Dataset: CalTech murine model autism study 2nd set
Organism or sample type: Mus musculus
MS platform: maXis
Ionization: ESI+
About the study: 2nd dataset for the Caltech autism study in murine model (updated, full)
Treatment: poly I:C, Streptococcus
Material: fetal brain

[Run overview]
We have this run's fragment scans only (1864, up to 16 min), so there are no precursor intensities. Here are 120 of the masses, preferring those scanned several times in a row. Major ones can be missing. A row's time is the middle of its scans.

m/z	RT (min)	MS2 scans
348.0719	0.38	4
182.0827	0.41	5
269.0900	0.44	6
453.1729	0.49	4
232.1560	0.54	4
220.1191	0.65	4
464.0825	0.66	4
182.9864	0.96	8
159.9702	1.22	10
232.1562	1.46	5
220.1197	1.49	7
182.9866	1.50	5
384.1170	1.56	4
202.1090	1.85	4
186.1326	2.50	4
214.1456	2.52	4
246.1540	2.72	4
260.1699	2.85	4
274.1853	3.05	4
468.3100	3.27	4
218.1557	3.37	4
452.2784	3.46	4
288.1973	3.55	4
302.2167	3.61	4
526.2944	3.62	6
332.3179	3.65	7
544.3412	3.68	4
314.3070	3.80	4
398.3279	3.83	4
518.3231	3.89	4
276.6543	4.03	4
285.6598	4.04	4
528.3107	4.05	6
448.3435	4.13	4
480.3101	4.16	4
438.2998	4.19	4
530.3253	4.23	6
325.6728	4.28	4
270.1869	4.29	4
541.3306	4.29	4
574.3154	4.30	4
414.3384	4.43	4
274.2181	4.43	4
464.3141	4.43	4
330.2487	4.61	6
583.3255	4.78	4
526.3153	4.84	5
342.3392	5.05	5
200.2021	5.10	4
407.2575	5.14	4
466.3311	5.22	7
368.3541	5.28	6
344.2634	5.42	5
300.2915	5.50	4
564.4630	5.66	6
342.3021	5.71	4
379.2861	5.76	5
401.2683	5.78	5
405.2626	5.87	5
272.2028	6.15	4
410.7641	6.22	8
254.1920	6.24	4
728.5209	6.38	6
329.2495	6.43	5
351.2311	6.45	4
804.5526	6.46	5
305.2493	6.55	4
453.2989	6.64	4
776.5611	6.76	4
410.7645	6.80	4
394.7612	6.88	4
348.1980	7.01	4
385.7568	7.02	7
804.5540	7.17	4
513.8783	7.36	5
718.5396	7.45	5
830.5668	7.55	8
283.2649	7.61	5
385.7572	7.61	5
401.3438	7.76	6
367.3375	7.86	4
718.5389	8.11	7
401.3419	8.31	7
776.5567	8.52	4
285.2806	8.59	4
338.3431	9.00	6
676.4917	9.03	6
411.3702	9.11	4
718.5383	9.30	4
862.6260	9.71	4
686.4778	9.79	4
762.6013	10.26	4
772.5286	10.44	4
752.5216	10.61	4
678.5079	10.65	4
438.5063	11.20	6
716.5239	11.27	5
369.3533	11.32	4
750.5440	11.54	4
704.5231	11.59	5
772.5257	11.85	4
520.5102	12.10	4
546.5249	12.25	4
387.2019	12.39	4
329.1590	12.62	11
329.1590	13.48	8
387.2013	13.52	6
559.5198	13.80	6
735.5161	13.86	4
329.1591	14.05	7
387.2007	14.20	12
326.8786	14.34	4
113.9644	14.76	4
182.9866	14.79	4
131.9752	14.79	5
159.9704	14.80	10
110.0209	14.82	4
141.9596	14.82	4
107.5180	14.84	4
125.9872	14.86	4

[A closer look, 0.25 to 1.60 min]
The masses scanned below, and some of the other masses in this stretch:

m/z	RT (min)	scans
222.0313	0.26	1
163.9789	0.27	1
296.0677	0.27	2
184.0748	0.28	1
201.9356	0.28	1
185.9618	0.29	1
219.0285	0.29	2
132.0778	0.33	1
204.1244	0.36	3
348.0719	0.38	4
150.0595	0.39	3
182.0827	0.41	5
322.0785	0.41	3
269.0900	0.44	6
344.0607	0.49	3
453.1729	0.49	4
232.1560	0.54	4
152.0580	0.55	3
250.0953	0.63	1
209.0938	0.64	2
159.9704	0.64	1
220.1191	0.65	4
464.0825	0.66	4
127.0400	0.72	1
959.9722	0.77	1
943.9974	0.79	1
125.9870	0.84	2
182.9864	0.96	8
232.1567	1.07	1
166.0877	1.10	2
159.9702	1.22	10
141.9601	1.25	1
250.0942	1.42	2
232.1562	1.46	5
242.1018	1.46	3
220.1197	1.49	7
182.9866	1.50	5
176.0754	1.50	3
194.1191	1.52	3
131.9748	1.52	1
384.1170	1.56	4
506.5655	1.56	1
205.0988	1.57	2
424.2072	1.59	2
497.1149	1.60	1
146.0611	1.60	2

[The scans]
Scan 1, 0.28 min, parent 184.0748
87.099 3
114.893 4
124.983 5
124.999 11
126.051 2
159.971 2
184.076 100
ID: Composition C5H15NO4P+; not identified further. A better scan would help confirm this.

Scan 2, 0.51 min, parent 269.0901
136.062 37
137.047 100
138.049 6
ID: Best structure, with high confidence: Inosine, O=c1nc[nH]c2c1ncn2C1OC(CO)C(O)C1O (C10H12N4O5, [M+H]+). Estimated probability 0.91.
Fragment ions: 137.047 C5H5N4O+ from *n1cnc2c(=O)nc[nH]c21 | 136.062 C4H10NO4+
Structure candidates for C10H12N4O5 [M+H]+, most likely first: Inosine, O=c1nc[nH]c2c1ncn2C1OC(CO)C(O)C1O 0.91 | other 0.09

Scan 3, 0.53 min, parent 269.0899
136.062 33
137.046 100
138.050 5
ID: Best structure, with high confidence: Inosine, O=c1nc[nH]c2c1ncn2C1OC(CO)C(O)C1O (C10H12N4O5, [M+H]+). Estimated probability 0.91.
Fragment ions: 137.046 C5H5N4O+ from *n1cnc2c(=O)nc[nH]c21 | 136.062 C4H10NO4+
Structure candidates for C10H12N4O5 [M+H]+, most likely first: Inosine, O=c1nc[nH]c2c1ncn2C1OC(CO)C(O)C1O 0.91 | other 0.09

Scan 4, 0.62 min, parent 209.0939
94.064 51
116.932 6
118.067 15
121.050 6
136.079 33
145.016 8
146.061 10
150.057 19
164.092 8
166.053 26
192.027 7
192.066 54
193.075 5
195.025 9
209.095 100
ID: Likely formula C10H12N2O3 ([M+H]+, ion C10H13N2O3+). Estimated probability 0.95.
Fragment ions: 209.095 C10H13N2O3+ precursor | 192.066 C10H10NO3+ (loss of NH3) | 166.053 C8H8NO3+ (loss of C2H5N) | 150.057 C8H8NO2+ (loss of C2H5NO) | 146.061 C9H8NO+ (loss of CH5NO2) | 118.067 C8H8N+ (loss of C2H5NO3) | 94.064 C6H8N+
Structure candidates for C10H12N2O3 [M+H]+, most likely first: Kynurenine, Nc1ccccc1C(=O)CC(N)C(=O)O 0.39 | other 0.61

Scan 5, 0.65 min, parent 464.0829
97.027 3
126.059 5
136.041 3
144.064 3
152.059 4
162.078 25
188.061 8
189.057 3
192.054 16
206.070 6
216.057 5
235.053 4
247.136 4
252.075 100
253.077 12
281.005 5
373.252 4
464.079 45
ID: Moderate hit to 2-[[9-[(2S,3S,4R,5R)-3,4-dihydroxy-5-(phosphonooxymethyl)oxolan-2-yl]purin-6-yl]amino]butanedioic acid, O=C(O)CC(Nc1ncnc2c1ncn2C1OC(COP(=O)(O)O)C(O)C1O)C(=O)O; C14H18N5O11P as [M+H]+. The formula is firmer than the structure.

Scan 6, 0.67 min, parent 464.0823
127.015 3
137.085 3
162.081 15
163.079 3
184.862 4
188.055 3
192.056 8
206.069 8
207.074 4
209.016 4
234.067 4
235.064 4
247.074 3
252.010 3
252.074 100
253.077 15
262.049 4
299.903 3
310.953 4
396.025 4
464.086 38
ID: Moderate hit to 2-[[9-[(2S,3S,4R,5R)-3,4-dihydroxy-5-(phosphonooxymethyl)oxolan-2-yl]purin-6-yl]amino]butanedioic acid, O=C(O)CC(Nc1ncnc2c1ncn2C1OC(COP(=O)(O)O)C(O)C1O)C(=O)O; C14H18N5O11P as [M+H]+. The formula is firmer than the structure.

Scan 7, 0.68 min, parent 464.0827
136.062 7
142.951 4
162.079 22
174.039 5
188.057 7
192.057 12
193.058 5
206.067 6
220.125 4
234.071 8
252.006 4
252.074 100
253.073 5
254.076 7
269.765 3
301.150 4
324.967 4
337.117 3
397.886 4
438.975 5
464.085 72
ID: C14H18N5O11P, [M+H]+: 2-[[9-[(2S,3S,4R,5R)-3,4-dihydroxy-5-(phosphonooxymethyl)oxolan-2-yl]purin-6-yl]amino]butanedioic acid or an isomer (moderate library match). O=C(O)CC(Nc1ncnc2c1ncn2C1OC(COP(=O)(O)O)C(O)C1O)C(=O)O

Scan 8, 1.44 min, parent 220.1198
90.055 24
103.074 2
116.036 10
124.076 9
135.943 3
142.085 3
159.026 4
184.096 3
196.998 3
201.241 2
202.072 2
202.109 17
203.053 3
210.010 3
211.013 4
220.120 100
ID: [M+H]+ of C9H17NO5, probably pantothenic acid, CC(C)(CO)C(O)C(=O)NCCC(=O)O. Estimated probability 0.88.
Fragment ions: 220.120 C9H18NO5+ precursor | 202.109 C9H16NO4+ (loss of H2O) | 184.096 C9H14NO3+ (loss of 2 H2O) | 124.076 C7H10NO+ | 116.036 C4H6NO3+ from *C(=O)NCCC(=O)O | 90.055 C3H8NO2+
Structure candidates for C9H17NO5 [M+H]+, most likely first: pantothenic acid, CC(C)(CO)C(O)C(=O)NCCC(=O)O 0.88 | other 0.12

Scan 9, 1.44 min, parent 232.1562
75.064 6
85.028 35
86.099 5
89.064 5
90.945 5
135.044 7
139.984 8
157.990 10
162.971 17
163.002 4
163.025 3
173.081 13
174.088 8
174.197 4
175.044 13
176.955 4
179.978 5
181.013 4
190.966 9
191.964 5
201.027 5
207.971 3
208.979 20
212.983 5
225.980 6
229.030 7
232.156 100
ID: Composition C11H22NO4+; not identified further. A better scan would help confirm this.

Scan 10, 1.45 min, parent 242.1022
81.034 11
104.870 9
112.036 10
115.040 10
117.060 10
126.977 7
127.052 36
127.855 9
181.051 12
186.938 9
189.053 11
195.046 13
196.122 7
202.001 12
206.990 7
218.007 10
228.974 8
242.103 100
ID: Appears at about the same time as scan 8, and the two masses fit one molecule, C9H17NO5, as [M+H]+ there and [M+Na]+ here. So this ion is probably C9H17NNaO5+.

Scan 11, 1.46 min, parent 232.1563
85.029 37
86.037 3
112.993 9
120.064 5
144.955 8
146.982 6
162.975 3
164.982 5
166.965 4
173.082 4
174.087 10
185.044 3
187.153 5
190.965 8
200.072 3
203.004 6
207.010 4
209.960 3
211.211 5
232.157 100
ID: Composition C11H22NO4+; not identified further.

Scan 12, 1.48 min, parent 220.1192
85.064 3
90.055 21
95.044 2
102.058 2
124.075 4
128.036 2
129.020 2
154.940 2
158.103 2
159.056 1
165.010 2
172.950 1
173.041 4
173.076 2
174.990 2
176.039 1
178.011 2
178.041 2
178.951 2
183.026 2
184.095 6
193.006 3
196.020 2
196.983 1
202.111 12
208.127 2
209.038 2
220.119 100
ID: Tentatively pantothenic acid, CC(C)(CO)C(O)C(=O)NCCC(=O)O (C9H17NO5, [M+H]+). Estimated probability 0.58.
Fragment ions: 220.119 C9H18NO5+ precursor | 202.111 C9H16NO4+ (loss of H2O) | 90.055 C3H8NO2+ | 85.064 C5H9O+
Structure candidates for C9H17NO5 [M+H]+, most likely first: pantothenic acid, CC(C)(CO)C(O)C(=O)NCCC(=O)O 0.58 | other 0.42

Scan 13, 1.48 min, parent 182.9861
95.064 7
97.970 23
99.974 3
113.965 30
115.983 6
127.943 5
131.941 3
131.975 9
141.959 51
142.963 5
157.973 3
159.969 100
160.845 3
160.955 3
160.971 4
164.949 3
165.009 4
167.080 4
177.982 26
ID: Reads as inorganic or metal-containing ion. Estimated probability 0.80.

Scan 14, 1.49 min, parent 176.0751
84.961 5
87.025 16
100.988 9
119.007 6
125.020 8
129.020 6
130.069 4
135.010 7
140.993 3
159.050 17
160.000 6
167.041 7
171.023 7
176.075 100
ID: Composition C7H14NO2S+; not identified further. A better scan would help confirm this.

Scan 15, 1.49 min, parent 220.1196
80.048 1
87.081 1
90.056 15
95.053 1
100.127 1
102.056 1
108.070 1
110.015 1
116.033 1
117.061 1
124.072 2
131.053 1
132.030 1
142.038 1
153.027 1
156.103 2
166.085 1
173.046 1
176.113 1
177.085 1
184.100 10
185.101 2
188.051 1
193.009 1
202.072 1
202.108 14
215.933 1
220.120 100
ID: [M+H]+ of C9H17NO5, probably pantothenic acid, CC(C)(CO)C(O)C(=O)NCCC(=O)O. Estimated probability 0.85.
Fragment ions: 220.120 C9H18NO5+ precursor | 202.108 C9H16NO4+ (loss of H2O) | 184.100 C9H14NO3+ (loss of 2 H2O) | 156.103 C8H14NO2+ (loss of CH2O2 + H2O) | 132.030 C4H6NO4+ (loss of C5H12O) | 102.056 C4H8NO2+ | 90.056 C3H8NO2+ | 87.081 C5H11O+
Structure candidates for C9H17NO5 [M+H]+, most likely first: pantothenic acid, CC(C)(CO)C(O)C(=O)NCCC(=O)O 0.85 | other 0.15

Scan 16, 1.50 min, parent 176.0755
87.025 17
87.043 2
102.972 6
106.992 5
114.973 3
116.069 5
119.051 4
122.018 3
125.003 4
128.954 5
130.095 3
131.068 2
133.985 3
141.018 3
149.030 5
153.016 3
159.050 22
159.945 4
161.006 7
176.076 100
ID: Composition C7H14NO2S+; not identified further. A better scan would help confirm this.

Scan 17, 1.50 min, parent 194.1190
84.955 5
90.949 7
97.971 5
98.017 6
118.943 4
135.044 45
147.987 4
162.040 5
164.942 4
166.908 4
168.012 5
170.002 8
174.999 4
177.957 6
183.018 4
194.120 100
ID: Composition C11H16NO2+; not identified further. A better scan would help confirm this. Estimated probability 0.98.
Fragment ions: 194.120 C11H16NO2+ precursor | 135.044 C8H7O2+ (loss of C3H9N)

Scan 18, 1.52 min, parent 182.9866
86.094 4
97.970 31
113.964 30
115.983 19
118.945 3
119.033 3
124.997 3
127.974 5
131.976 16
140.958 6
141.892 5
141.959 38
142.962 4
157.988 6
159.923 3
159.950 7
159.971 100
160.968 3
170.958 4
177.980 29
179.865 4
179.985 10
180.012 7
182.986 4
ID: Reads as inorganic or metal-containing ion. Estimated probability 0.80.

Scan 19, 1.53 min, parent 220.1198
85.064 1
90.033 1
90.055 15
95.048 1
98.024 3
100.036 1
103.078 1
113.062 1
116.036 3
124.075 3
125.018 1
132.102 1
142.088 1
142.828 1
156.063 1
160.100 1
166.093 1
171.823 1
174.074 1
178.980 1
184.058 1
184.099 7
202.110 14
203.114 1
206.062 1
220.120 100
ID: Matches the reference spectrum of pantothenic acid. Formula C9H17NO5, ion [M+H]+, structure O=C(NCCC(=O)O)C(O)C(C)(C)CO.
Fragment ions: 220.120 C9H18NO5+ precursor | 202.110 C9H16NO4+ (loss of H2O) | 184.099 C9H14NO3+ (loss of 2 H2O) | 142.088 C7H12NO2+ (loss of C2H6O3) | 124.075 C7H10NO+ | 116.036 C4H6NO3+ from *C(=O)NCCC(=O)O | 113.062 C6H9O2+ | 103.078 C5H11O2+ from *C(O)C(C)(C)CO | 98.024 C4H4NO2+ | 90.055 C3H8NO2+ | 85.064 C5H9O+

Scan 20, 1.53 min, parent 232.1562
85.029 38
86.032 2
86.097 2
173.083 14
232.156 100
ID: Composition C11H22NO4+; not identified further. Estimated probability 1.00.
Fragment ions: 232.156 C11H22NO4+ precursor | 173.083 C8H13O4+ (loss of C3H9N) | 86.097 C5H12N+ | 85.029 C4H5O2+

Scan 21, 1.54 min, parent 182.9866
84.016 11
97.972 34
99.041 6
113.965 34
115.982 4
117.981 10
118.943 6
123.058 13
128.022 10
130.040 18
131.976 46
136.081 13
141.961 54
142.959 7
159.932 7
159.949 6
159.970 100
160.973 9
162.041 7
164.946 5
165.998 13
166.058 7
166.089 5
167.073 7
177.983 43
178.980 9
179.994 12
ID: Reads as inorganic or metal-containing ion. Estimated probability 0.80.

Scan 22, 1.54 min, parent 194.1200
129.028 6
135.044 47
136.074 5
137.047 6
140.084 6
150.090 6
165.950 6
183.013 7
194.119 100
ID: Composition C11H16NO2+; not identified further. A better scan would help confirm this. Estimated probability 0.95.
Fragment ions: 194.119 C11H16NO2+ precursor | 135.044 C8H7O2+ (loss of C3H9N)

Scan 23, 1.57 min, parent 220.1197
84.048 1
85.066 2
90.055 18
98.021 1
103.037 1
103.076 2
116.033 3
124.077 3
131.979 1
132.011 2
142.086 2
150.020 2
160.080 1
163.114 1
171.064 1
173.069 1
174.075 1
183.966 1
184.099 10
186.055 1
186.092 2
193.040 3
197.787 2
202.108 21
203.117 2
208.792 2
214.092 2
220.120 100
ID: Tentative: pantothenic acid (C9H17NO5, [M+H]+), CC(C)(CO)C(O)C(=O)NCCC(=O)O, or a close isomer.
Fragment ions: 220.120 C9H18NO5+ precursor | 202.108 C9H16NO4+ (loss of H2O) | 184.099 C9H14NO3+ (loss of 2 H2O) | 142.086 C7H12NO2+ (loss of C2H6O3) | 124.077 C7H10NO+ | 103.076 C5H11O2+ | 90.055 C3H8NO2+ | 85.066 C5H9O+

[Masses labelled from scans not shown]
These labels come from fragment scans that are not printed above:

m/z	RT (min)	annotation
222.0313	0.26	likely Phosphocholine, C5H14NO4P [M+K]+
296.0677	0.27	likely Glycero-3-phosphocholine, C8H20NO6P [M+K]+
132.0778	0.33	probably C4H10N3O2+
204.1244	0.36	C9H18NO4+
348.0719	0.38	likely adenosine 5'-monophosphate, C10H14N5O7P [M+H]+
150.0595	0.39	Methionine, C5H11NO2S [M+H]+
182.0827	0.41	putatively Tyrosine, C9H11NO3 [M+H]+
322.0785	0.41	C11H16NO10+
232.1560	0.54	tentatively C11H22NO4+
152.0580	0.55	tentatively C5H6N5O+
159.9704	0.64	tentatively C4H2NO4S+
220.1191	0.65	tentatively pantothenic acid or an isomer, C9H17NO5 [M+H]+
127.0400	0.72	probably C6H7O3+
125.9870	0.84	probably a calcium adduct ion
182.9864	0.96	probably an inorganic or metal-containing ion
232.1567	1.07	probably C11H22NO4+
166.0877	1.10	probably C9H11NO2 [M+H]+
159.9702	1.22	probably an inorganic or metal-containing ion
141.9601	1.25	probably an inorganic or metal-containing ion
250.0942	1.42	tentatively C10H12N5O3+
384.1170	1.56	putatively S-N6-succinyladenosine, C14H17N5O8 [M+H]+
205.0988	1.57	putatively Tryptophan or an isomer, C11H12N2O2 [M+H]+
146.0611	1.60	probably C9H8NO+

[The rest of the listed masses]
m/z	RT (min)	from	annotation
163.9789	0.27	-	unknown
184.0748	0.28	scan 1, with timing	probably [M+H]+ of the molecule that gives 222.0313 (likely Phosphocholine)
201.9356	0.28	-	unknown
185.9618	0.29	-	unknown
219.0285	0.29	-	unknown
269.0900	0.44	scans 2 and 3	Inosine, C10H12N4O5 [M+H]+
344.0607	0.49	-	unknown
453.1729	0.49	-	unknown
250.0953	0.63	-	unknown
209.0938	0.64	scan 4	probably C10H12N2O3 [M+H]+
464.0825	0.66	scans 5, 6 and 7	tentatively 2-[[9-[(2S,3S,4R,5R)-3,4-dihydroxy-5-(phosphonooxymethyl)oxolan-2-yl]purin-6-yl]amino]butanedioic acid or an isomer, C14H18N5O11P [M+H]+
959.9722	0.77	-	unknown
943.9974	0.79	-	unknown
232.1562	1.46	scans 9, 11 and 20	probably C11H22NO4+
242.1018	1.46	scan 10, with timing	probably [M+Na]+ of the molecule that gives 220.1197 (likely pantothenic acid)
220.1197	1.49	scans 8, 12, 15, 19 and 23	likely pantothenic acid, C9H17NO5 [M+H]+
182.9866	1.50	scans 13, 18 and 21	probably an inorganic or metal-containing ion
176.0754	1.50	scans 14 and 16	probably C7H14NO2S+
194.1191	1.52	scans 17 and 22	probably C11H16NO2+
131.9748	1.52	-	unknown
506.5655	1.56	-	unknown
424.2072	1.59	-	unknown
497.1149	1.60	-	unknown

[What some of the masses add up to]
- At 0.26 min, 2 masses probably come from one molecule, likely Phosphocholine (C5H14NO4P): 222.0313 [M+K]+ and 184.0748 [M+H]+.
- At 1.49 min, 2 masses probably come from one molecule, likely pantothenic acid (C9H17NO5): 220.1197 [M+H]+ and 242.1018 [M+Na]+.